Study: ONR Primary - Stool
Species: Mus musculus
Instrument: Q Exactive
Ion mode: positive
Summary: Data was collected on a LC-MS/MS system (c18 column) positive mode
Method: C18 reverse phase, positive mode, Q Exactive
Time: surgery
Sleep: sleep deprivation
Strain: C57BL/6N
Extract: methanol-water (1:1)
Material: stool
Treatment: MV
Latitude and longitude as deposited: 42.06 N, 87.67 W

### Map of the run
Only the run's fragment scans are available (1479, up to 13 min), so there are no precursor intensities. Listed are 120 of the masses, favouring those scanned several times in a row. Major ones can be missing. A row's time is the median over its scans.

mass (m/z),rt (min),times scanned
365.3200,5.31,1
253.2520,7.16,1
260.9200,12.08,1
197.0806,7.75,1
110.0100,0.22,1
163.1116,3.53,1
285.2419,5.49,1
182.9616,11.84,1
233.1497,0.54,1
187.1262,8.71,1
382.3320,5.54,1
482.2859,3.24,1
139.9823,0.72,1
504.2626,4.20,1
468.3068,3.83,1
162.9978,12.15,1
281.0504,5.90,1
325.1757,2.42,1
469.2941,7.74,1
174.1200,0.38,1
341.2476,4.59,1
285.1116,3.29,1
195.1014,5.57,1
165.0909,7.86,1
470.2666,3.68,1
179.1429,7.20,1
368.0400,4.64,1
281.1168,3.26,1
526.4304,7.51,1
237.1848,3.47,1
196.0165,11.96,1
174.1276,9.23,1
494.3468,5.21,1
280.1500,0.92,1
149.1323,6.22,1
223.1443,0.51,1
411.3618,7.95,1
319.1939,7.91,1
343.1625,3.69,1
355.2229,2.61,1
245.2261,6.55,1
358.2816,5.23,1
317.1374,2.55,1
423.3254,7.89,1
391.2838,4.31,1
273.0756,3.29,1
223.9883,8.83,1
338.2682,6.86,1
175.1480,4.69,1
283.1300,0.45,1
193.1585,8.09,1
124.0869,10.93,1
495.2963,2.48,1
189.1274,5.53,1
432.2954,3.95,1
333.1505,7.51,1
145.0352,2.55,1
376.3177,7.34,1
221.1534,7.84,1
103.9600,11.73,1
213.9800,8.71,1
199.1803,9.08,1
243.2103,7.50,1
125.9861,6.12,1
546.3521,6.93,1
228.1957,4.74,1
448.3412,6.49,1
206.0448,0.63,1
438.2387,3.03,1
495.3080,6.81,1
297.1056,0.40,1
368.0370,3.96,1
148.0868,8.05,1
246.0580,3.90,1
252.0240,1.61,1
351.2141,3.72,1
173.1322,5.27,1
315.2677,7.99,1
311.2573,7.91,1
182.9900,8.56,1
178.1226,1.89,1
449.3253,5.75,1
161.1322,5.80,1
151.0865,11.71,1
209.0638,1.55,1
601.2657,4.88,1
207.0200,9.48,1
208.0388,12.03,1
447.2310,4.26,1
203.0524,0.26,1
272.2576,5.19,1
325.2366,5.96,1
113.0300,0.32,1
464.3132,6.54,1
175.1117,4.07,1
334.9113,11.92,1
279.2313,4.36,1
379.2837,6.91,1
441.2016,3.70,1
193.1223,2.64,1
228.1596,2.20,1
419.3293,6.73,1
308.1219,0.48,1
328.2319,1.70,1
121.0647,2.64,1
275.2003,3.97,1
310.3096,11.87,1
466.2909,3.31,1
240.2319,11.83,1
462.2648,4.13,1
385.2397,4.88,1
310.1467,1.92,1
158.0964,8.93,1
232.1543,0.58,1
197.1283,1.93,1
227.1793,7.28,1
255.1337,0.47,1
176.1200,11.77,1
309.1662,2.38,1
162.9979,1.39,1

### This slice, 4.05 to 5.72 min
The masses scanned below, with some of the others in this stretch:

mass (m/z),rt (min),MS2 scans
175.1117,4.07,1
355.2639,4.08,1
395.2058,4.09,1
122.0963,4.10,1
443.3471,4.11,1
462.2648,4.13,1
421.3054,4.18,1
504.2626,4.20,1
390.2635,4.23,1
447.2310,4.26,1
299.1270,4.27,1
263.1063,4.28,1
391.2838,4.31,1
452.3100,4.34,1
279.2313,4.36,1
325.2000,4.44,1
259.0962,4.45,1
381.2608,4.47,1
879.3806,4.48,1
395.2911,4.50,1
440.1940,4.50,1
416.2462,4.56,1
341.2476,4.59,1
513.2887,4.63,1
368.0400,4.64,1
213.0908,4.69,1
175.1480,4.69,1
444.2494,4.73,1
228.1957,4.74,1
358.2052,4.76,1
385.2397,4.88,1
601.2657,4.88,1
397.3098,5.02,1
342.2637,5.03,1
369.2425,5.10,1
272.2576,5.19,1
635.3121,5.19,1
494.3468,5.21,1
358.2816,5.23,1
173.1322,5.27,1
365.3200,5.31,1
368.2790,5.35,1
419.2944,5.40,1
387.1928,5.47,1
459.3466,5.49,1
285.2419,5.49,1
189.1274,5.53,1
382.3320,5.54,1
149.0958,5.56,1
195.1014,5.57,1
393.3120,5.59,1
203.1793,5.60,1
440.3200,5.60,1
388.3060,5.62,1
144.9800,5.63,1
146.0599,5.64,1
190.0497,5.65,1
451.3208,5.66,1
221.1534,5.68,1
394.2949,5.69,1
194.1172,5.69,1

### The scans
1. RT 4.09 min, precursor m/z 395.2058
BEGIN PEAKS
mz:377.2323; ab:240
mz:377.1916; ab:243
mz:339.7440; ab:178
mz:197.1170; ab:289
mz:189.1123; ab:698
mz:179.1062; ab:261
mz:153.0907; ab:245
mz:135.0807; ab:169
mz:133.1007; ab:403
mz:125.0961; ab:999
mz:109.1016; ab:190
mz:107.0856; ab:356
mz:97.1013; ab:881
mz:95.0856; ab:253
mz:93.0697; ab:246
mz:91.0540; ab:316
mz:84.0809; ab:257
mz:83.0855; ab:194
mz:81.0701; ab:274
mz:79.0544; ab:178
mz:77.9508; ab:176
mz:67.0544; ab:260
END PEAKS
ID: Best formula C21H30O7 as [M+H]+; not identified further.
Fragment ions: 197.1170: C11H17O3+ | 189.1123: C9H17O4+ | 179.1062: C11H15O2+ | 153.0907: C9H13O2+ | 135.0807: C9H11O+ | 133.1007: C10H13+ | 125.0961: C8H13O+ | 109.1016: C8H13+ | 107.0856: C8H11+ | 97.1013: C7H13+ | 95.0856: C7H11+ | 93.0697: C7H9+ | 91.0540: C7H7+ | 83.0855: C6H11+ | 81.0701: C6H9+ | 79.0544: C6H7+ | 67.0544: C5H7+

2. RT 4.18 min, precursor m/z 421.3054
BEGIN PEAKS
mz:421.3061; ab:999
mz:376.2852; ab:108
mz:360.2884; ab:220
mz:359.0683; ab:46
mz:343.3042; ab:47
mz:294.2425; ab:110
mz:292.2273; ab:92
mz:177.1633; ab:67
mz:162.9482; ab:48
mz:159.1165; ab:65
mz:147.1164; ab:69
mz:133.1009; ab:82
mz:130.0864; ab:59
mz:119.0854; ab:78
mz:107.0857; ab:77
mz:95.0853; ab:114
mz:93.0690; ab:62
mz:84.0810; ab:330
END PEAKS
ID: Ion formula probably C24H41N2O4+.
Fragment ions: 421.3061: C24H41N2O4+ precursor | 376.2852: C23H38NO3+ | 360.2884: C23H38NO2+ | 294.2425: C18H32NO2+ | 292.2273: C18H30NO2+ | 177.1633: C13H21+ | 159.1165: C12H15+ | 147.1164: C11H15+ | 133.1009: C10H13+ | 130.0864: C6H12NO2+ | 119.0854: C9H11+ | 107.0857: C8H11+ | 95.0853: C7H11+ | 93.0690: C7H9+ | 84.0810: C5H10N+

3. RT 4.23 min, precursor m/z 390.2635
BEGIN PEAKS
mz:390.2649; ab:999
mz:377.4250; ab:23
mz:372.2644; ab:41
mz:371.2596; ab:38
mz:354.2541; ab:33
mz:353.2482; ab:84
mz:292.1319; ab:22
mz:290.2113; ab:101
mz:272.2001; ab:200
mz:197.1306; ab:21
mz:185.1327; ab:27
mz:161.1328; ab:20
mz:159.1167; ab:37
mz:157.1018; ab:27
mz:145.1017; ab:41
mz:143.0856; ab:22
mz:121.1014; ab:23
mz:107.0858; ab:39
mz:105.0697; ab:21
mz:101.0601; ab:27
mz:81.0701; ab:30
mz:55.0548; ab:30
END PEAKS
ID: The ion is C23H36NO4+.
Structure candidates for C23H32O4 [M+NH4]+, most likely first: CC(=O)OC1CCC2(C)C(=CCC3C2CCC2(C)C3CC3OC32C(C)=O)C1 0.08 | Canarigenin, CC12CCC(O)C=C1CCC1C2CCC2(C)C(C3=CC(=O)OC3)CCC12O 0.04 | something else 0.88
Fragment ions: 390.2649: C23H36NO4+ precursor | 290.2113: C18H28NO2+ | 272.2001: C18H26NO+ | 185.1327: C14H17+ | 161.1328: C12H17+ | 159.1167: C12H15+ | 157.1018: C12H13+ | 145.1017: C11H13+ | 143.0856: C11H11+ | 121.1014: C9H13+ | 107.0858: C8H11+ | 105.0697: C8H9+ | 101.0601: C5H9O2+ | 81.0701: C6H9+ | 55.0548: C4H7+

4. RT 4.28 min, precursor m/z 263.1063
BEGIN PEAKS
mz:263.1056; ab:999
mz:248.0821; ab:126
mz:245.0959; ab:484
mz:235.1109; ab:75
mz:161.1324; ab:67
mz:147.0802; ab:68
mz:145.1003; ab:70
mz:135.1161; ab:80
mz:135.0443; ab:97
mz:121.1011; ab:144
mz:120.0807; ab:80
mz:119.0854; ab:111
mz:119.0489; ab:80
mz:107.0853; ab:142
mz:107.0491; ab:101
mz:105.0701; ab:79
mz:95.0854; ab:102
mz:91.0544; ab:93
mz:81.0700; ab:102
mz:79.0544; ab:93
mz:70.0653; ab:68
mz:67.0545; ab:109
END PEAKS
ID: The ion is best explained as C18H15O2+.
Fragment ions: 263.1056: C18H15O2+ precursor | 248.0821: C17H12O2+• | 245.0959: C18H13O+ | 235.1109: C17H15O+ | 147.0802: C10H11O+ | 135.0443: C8H7O2+ | 119.0489: C8H7O+ | 107.0491: C7H7O+ | 105.0701: C8H9+ | 91.0544: C7H7+ | 81.0700: C6H9+ | 79.0544: C6H7+ | 67.0545: C5H7+

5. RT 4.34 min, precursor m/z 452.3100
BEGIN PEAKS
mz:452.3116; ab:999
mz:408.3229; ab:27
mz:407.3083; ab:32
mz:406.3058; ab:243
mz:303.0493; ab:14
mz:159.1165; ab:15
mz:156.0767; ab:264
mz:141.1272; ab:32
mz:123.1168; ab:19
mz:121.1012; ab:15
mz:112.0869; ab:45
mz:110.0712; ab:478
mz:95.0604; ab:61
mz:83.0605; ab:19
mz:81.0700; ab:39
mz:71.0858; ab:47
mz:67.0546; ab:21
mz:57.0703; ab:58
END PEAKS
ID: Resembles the [M+H]+ spectrum of FA 18:2 amide of histidine (m/z 418.3064); the precursor differs by +H2O2. So [M+H]+ of C24H41N3O5. The formula is firmer than the structure.
Fragment ions: 452.3116: C24H42N3O5+ precursor | 406.3058: C23H40N3O3+ | 156.0767: C6H10N3O2+ | 112.0869: C5H10N3+ | 110.0712: C5H8N3+ | 95.0604: C5H7N2+ | 83.0605: C4H7N2+ | 81.0700: C6H9+

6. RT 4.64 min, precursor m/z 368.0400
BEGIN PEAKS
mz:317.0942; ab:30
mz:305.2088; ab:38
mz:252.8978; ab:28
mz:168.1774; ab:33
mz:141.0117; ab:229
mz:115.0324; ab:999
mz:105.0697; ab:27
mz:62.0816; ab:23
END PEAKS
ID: Unknown.

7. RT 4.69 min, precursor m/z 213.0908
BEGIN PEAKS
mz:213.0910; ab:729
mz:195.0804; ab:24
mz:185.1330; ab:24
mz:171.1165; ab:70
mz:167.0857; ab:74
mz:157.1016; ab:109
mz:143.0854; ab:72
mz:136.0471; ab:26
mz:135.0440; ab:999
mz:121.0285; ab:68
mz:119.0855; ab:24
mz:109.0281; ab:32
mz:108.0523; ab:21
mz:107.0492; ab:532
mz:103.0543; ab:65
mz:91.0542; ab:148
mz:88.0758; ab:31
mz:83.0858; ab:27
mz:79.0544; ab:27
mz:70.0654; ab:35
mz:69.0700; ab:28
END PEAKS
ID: The ion is C14H13O2+.
Fragment ions: 213.0910: C14H13O2+ precursor | 167.0857: C13H11+ | 157.1016: C12H13+ | 143.0854: C11H11+ | 135.0440: C8H7O2+ | 121.0285: C7H5O2+ | 107.0492: C7H7O+ | 103.0543: C8H7+ | 91.0542: C7H7+

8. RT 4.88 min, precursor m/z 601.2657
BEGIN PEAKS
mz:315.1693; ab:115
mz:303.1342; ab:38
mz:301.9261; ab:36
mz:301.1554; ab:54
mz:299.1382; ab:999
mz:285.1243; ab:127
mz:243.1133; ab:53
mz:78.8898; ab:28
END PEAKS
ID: The ion is C33H37N4O7+.
Fragment ions: 315.1693: C18H23N2O3+ | 301.1554: C17H21N2O3+ | 299.1382: C17H19N2O3+ | 243.1133: C14H15N2O2+

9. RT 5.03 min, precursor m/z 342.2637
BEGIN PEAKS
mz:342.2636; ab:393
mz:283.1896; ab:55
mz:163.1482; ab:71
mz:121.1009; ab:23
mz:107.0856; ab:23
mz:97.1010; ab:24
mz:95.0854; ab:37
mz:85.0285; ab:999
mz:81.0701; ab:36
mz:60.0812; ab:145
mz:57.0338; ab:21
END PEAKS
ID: Lipid: CAR 12:1 (C19H35NO4, [M+H]+).
Fragment ions: 342.2636: C19H36NO4+ precursor | 283.1896: C16H27O4+ | 163.1482: C12H19+ | 85.0285: C4H5O2+ | 60.0812: C3H10N+

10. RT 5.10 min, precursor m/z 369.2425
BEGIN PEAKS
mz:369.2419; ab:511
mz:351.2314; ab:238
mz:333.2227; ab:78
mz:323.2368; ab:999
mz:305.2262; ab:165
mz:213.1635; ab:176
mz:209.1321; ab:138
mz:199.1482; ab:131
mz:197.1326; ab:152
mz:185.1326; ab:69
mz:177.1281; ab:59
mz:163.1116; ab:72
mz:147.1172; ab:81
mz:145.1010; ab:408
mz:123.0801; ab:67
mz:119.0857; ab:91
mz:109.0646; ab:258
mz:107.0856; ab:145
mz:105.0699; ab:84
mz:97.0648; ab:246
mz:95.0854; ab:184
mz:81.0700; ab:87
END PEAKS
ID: The ion is C24H33O3+. Likely class: Steroids and steroid derivatives.
Structure candidates for C24H34O4 [M+H-H2O]+, most likely first: 3,12-Dioxochol-4-en-24-oic Acid, CC(CCC(=O)O)C1CCC2C3CCC4=CC(=O)CCC4(C)C3CC(=O)C12C 0.17 | something else 0.83
Fragment ions: 369.2419: C24H33O3+ precursor | 351.2314: C24H31O2+ | 323.2368: C23H31O+ | 305.2262: C23H29+ | 213.1635: C16H21+ | 209.1321: C16H17+ | 199.1482: C15H19+ | 197.1326: C15H17+ | 185.1326: C14H17+ | 177.1281: C12H17O+ | 163.1116: C11H15O+ | 147.1172: C11H15+ | 145.1010: C11H13+ | 123.0801: C8H11O+ | 119.0857: C9H11+ | 109.0646: C7H9O+ | 107.0856: C8H11+ | 105.0699: C8H9+ | 97.0648: C6H9O+ | 95.0854: C7H11+ | 81.0700: C6H9+

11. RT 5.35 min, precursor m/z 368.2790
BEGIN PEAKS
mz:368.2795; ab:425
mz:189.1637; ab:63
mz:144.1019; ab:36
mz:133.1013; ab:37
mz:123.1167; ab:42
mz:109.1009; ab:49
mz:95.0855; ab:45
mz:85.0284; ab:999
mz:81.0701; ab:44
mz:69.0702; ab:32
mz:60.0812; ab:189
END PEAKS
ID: The ion is C21H38NO4+.
Fragment ions: 368.2795: C21H38NO4+ precursor | 189.1637: C14H21+ | 123.1167: C9H15+ | 109.1009: C8H13+ | 95.0855: C7H11+ | 85.0284: C4H5O2+ | 81.0701: C6H9+ | 60.0812: C3H10N+

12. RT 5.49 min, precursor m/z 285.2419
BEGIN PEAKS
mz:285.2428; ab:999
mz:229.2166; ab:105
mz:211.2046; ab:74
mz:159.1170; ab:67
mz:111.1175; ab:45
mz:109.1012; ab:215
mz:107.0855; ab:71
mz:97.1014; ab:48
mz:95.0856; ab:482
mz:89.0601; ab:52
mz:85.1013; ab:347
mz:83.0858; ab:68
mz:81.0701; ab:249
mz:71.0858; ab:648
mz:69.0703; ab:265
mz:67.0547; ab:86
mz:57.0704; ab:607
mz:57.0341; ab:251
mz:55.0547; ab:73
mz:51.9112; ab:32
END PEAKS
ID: The ion is C17H33O3+.
Fragment ions: 285.2428: C17H33O3+ precursor | 229.2166: C14H29O2+ | 211.2046: C14H27O+ | 111.1175: C8H15+ | 109.1012: C8H13+ | 107.0855: C8H11+ | 97.1014: C7H13+ | 95.0856: C7H11+ | 85.1013: C6H13+ | 83.0858: C6H11+ | 81.0701: C6H9+ | 71.0858: C5H11+ | 69.0703: C5H9+ | 67.0547: C5H7+ | 57.0704: C4H9+ | 57.0341: C3H5O+ | 55.0547: C4H7+

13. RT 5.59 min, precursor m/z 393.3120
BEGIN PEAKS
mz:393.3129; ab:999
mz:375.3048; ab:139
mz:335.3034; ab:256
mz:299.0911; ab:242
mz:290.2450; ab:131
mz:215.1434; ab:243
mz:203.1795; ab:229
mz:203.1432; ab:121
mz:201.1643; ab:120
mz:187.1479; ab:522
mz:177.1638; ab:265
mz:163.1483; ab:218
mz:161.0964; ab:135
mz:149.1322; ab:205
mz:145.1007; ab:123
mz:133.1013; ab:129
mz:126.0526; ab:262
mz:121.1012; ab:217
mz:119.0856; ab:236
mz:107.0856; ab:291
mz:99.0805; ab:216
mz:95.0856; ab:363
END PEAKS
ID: Tentative formulas, best first: C21H46O4P+ 0.82. If right, neutral C21H45O4P, [M+H]+. Under C21H46O4P+: peaks explained: 203.1795 C15H23+, 201.1643 C15H21+, 187.1479 C14H19+, 177.1638 C13H21+, 163.1483 C12H19+, 149.1322 C11H17+, 145.1007 C11H13+, 133.1013 C10H13+, 121.1012 C9H13+, 119.0856 C9H11+, 107.0856 C8H11+, 99.0805 C6H11O+, 95.0856 C7H11+.

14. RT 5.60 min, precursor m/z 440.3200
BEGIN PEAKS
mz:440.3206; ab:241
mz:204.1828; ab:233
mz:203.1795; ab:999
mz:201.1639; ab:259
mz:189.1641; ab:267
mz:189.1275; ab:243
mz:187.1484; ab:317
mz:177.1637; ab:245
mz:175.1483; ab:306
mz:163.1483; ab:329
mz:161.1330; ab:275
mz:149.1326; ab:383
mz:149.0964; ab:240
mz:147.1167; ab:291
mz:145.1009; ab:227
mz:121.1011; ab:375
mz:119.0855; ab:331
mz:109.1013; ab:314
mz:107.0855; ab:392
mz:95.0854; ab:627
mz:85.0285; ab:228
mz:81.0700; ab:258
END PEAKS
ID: By mass alone: 163.1483 C12H19+, 149.1326 C11H17+, 149.0964 C10H13O+, 147.1167 C11H15+, 145.1009 C11H13+, 121.1011 C9H13+, 119.0855 C9H11+, 109.1013 C8H13+, 107.0855 C8H11+, 95.0854 C7H11+, 85.0285 C4H5O2+, 81.0700 C6H9+. Tentative formulas, best first: C25H46NO3S+ 0.18; C21H46NO8+ 0.14.

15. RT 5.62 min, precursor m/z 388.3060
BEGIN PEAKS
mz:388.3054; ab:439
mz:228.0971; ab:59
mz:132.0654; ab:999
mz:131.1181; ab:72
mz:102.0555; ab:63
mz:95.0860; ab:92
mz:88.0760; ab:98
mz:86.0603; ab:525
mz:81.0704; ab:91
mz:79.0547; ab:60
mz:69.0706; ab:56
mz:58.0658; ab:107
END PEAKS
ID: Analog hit: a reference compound | CCCCCCCCCCCCCCCC(=O)NC(CCC(=O)O)C(=O)O | [M+H]+ | delta +2.0157 | +H2. That gives C21H41NO5 ([M+H]+). The formula is firmer than the structure.
Fragment ions: 388.3054: C21H42NO5+ precursor | 132.0654: C5H10NO3+ | 102.0555: C4H8NO2+ | 95.0860: C7H11+ | 86.0603: C4H8NO+ | 81.0704: C6H9+ | 69.0706: C5H9+ | 58.0658: C3H8N+

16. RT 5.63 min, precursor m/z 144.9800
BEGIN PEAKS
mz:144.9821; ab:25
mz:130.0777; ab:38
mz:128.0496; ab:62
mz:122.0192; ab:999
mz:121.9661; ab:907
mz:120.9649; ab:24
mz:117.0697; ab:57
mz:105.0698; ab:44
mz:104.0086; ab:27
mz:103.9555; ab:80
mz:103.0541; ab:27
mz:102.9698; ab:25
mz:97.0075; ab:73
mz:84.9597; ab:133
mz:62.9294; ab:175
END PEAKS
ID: Likely inorganic or metal-containing ion.

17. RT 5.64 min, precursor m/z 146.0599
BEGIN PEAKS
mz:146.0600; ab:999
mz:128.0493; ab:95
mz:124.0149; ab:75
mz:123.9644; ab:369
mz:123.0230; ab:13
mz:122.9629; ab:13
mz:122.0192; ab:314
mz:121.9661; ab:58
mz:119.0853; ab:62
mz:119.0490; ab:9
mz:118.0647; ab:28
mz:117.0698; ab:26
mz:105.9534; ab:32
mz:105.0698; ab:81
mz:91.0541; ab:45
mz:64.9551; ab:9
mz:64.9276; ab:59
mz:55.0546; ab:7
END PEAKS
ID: The ion is C9H8NO+.

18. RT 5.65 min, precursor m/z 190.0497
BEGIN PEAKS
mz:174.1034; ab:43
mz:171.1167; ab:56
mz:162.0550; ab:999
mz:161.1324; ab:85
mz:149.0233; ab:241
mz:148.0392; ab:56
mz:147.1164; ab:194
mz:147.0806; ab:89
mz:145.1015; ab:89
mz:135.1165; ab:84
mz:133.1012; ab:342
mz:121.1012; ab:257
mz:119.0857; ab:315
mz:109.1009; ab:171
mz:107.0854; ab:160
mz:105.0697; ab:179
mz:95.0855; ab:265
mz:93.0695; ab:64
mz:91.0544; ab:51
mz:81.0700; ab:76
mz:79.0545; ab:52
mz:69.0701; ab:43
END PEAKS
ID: Tentatively Kynurenic acid, O=C(O)c1cc(=O)c2ccccc2[nH]1 (C10H7NO3, [M+H]+).

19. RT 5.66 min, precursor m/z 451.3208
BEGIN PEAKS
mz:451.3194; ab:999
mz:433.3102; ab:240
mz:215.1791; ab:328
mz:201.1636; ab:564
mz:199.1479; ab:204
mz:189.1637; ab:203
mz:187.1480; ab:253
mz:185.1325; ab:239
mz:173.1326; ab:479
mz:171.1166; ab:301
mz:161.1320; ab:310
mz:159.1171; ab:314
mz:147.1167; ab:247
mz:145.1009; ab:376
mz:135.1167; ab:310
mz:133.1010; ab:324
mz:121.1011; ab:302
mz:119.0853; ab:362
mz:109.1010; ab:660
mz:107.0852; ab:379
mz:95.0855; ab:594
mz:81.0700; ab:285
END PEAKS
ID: Level 3: related to the [M+H]+ ion of a known compound, CC(=CCCC(C)C1CCC2(C)C3=CCC4C(C)(C)C(=O)CCC4(C)C3CCC12C)C(=O)O, with -H4 (-4.0313 Da). Likely C30H42O3, observed as [M+H]+. Suggests four fewer hydrogens (two more double bonds or rings). The link is tentative.
Fragment ions: 451.3194: C30H43O3+ precursor | 433.3102: C30H41O2+ | 215.1791: C16H23+ | 201.1636: C15H21+ | 199.1479: C15H19+ | 189.1637: C14H21+ | 187.1480: C14H19+ | 185.1325: C14H17+ | 173.1326: C13H17+ | 171.1166: C13H15+ | 161.1320: C12H17+ | 159.1171: C12H15+ | 147.1167: C11H15+ | 145.1009: C11H13+ | 135.1167: C10H15+ | 133.1010: C10H13+ | 121.1011: C9H13+ | 119.0853: C9H11+ | 109.1010: C8H13+ | 107.0852: C8H11+ | 95.0855: C7H11+ | 81.0700: C6H9+

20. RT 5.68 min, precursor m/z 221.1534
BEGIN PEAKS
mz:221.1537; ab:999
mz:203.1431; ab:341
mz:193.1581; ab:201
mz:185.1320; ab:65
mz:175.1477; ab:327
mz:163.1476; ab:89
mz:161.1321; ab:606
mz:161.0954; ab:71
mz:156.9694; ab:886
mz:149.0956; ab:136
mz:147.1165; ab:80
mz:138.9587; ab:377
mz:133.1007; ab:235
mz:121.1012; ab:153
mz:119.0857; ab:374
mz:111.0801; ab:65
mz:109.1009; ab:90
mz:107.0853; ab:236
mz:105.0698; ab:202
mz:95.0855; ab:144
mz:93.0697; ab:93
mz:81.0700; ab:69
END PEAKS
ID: C14H21O2+; most likely C14H20O2 as [M+H]+. No structure assigned.
Fragment ions: 221.1537: C14H21O2+ precursor | 203.1431: C14H19O+ | 193.1581: C13H21O+ | 185.1320: C14H17+ | 175.1477: C13H19+ | 163.1476: C12H19+ | 161.1321: C12H17+ | 161.0954: C11H13O+ | 149.0956: C10H13O+ | 147.1165: C11H15+ | 133.1007: C10H13+ | 121.1012: C9H13+ | 119.0857: C9H11+ | 111.0801: C7H11O+ | 109.1009: C8H13+ | 107.0853: C8H11+ | 105.0698: C8H9+ | 95.0855: C7H11+ | 93.0697: C7H9+ | 81.0700: C6H9+

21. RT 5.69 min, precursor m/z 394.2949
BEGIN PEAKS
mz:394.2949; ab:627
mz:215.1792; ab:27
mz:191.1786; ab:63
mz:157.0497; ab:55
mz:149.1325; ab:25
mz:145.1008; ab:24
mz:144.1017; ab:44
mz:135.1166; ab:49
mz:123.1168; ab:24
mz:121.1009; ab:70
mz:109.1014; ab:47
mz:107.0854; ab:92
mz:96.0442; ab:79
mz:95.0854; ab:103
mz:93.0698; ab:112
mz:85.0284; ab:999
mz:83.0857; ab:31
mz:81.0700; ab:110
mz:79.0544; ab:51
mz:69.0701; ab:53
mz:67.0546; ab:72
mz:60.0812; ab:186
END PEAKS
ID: Lipid: CAR 16:3 (C23H39NO4, [M+H]+).
Fragment ions: 394.2949: C23H40NO4+ precursor | 191.1786: C14H23+ | 157.0497: C7H9O4+ | 144.1017: C7H14NO2+ | 135.1166: C10H15+ | 121.1009: C9H13+ | 109.1014: C8H13+ | 107.0854: C8H11+ | 96.0442: C5H6NO+ | 95.0854: C7H11+ | 93.0698: C7H9+ | 85.0284: C4H5O2+ | 81.0700: C6H9+ | 79.0544: C6H7+ | 69.0701: C5H9+ | 67.0546: C5H7+ | 60.0812: C3H10N+

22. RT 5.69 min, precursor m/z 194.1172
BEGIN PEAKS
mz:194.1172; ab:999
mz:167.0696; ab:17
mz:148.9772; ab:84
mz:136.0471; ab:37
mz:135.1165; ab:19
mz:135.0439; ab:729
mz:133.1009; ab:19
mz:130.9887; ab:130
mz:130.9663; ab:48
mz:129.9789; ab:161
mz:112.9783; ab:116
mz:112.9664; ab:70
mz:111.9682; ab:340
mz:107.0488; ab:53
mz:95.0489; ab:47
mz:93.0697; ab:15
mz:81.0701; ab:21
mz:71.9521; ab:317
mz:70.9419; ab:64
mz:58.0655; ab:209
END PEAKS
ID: C11H16NO2+; most likely C11H16NO2 as [M]+. No structure assigned.

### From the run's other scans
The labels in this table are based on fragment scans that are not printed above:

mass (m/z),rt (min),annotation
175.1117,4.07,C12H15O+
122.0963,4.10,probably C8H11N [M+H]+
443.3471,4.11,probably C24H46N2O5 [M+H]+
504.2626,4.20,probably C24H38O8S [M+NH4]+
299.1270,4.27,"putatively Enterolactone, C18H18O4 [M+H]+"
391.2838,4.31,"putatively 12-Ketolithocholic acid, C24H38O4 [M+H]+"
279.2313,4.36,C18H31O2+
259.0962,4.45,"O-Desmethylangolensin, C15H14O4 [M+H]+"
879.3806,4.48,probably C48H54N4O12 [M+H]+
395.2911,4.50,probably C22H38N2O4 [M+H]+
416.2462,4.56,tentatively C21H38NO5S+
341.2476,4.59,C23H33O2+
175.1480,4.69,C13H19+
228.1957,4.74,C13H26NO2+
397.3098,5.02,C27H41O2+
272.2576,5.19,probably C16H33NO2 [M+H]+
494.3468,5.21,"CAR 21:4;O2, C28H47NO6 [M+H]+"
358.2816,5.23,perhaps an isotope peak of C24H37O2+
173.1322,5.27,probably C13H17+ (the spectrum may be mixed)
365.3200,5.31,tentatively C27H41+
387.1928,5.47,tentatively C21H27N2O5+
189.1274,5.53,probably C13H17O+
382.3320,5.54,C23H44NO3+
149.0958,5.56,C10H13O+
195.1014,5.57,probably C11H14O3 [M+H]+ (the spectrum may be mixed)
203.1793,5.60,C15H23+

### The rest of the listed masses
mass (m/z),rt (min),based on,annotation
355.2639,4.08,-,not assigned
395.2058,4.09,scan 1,probably C21H30O7 [M+H]+
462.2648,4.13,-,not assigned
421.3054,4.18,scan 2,tentatively C24H41N2O4+
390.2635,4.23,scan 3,C23H36NO4+
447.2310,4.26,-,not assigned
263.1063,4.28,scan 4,C18H15O2+
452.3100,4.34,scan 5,probably C24H41N3O5 [M+H]+
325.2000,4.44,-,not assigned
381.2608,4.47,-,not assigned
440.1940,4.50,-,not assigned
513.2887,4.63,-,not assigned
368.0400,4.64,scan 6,not assigned
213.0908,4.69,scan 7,C14H13O2+
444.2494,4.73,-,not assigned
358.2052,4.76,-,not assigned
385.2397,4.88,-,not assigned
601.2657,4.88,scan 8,C33H37N4O7+
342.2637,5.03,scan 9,"CAR 12:1, C19H35NO4 [M+H]+"
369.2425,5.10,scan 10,C24H33O3+
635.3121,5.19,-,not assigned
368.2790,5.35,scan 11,C21H38NO4+
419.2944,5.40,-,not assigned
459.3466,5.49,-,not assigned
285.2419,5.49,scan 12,C17H33O3+
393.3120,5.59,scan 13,not assigned
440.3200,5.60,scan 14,not assigned
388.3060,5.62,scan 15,probably C21H41NO5 [M+H]+
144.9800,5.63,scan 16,probably an inorganic or metal-containing ion
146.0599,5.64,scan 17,probably C9H8NO+
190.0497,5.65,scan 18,"tentatively Kynurenic acid, C10H7NO3 [M+H]+"
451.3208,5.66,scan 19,probably C30H42O3 [M+H]+
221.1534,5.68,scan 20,probably C14H20O2 [M+H]+
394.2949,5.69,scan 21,"CAR 16:3, C23H39NO4 [M+H]+"
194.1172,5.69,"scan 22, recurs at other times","probably C11H16NO2 [M]+ (perhaps background, or a peak's tail)"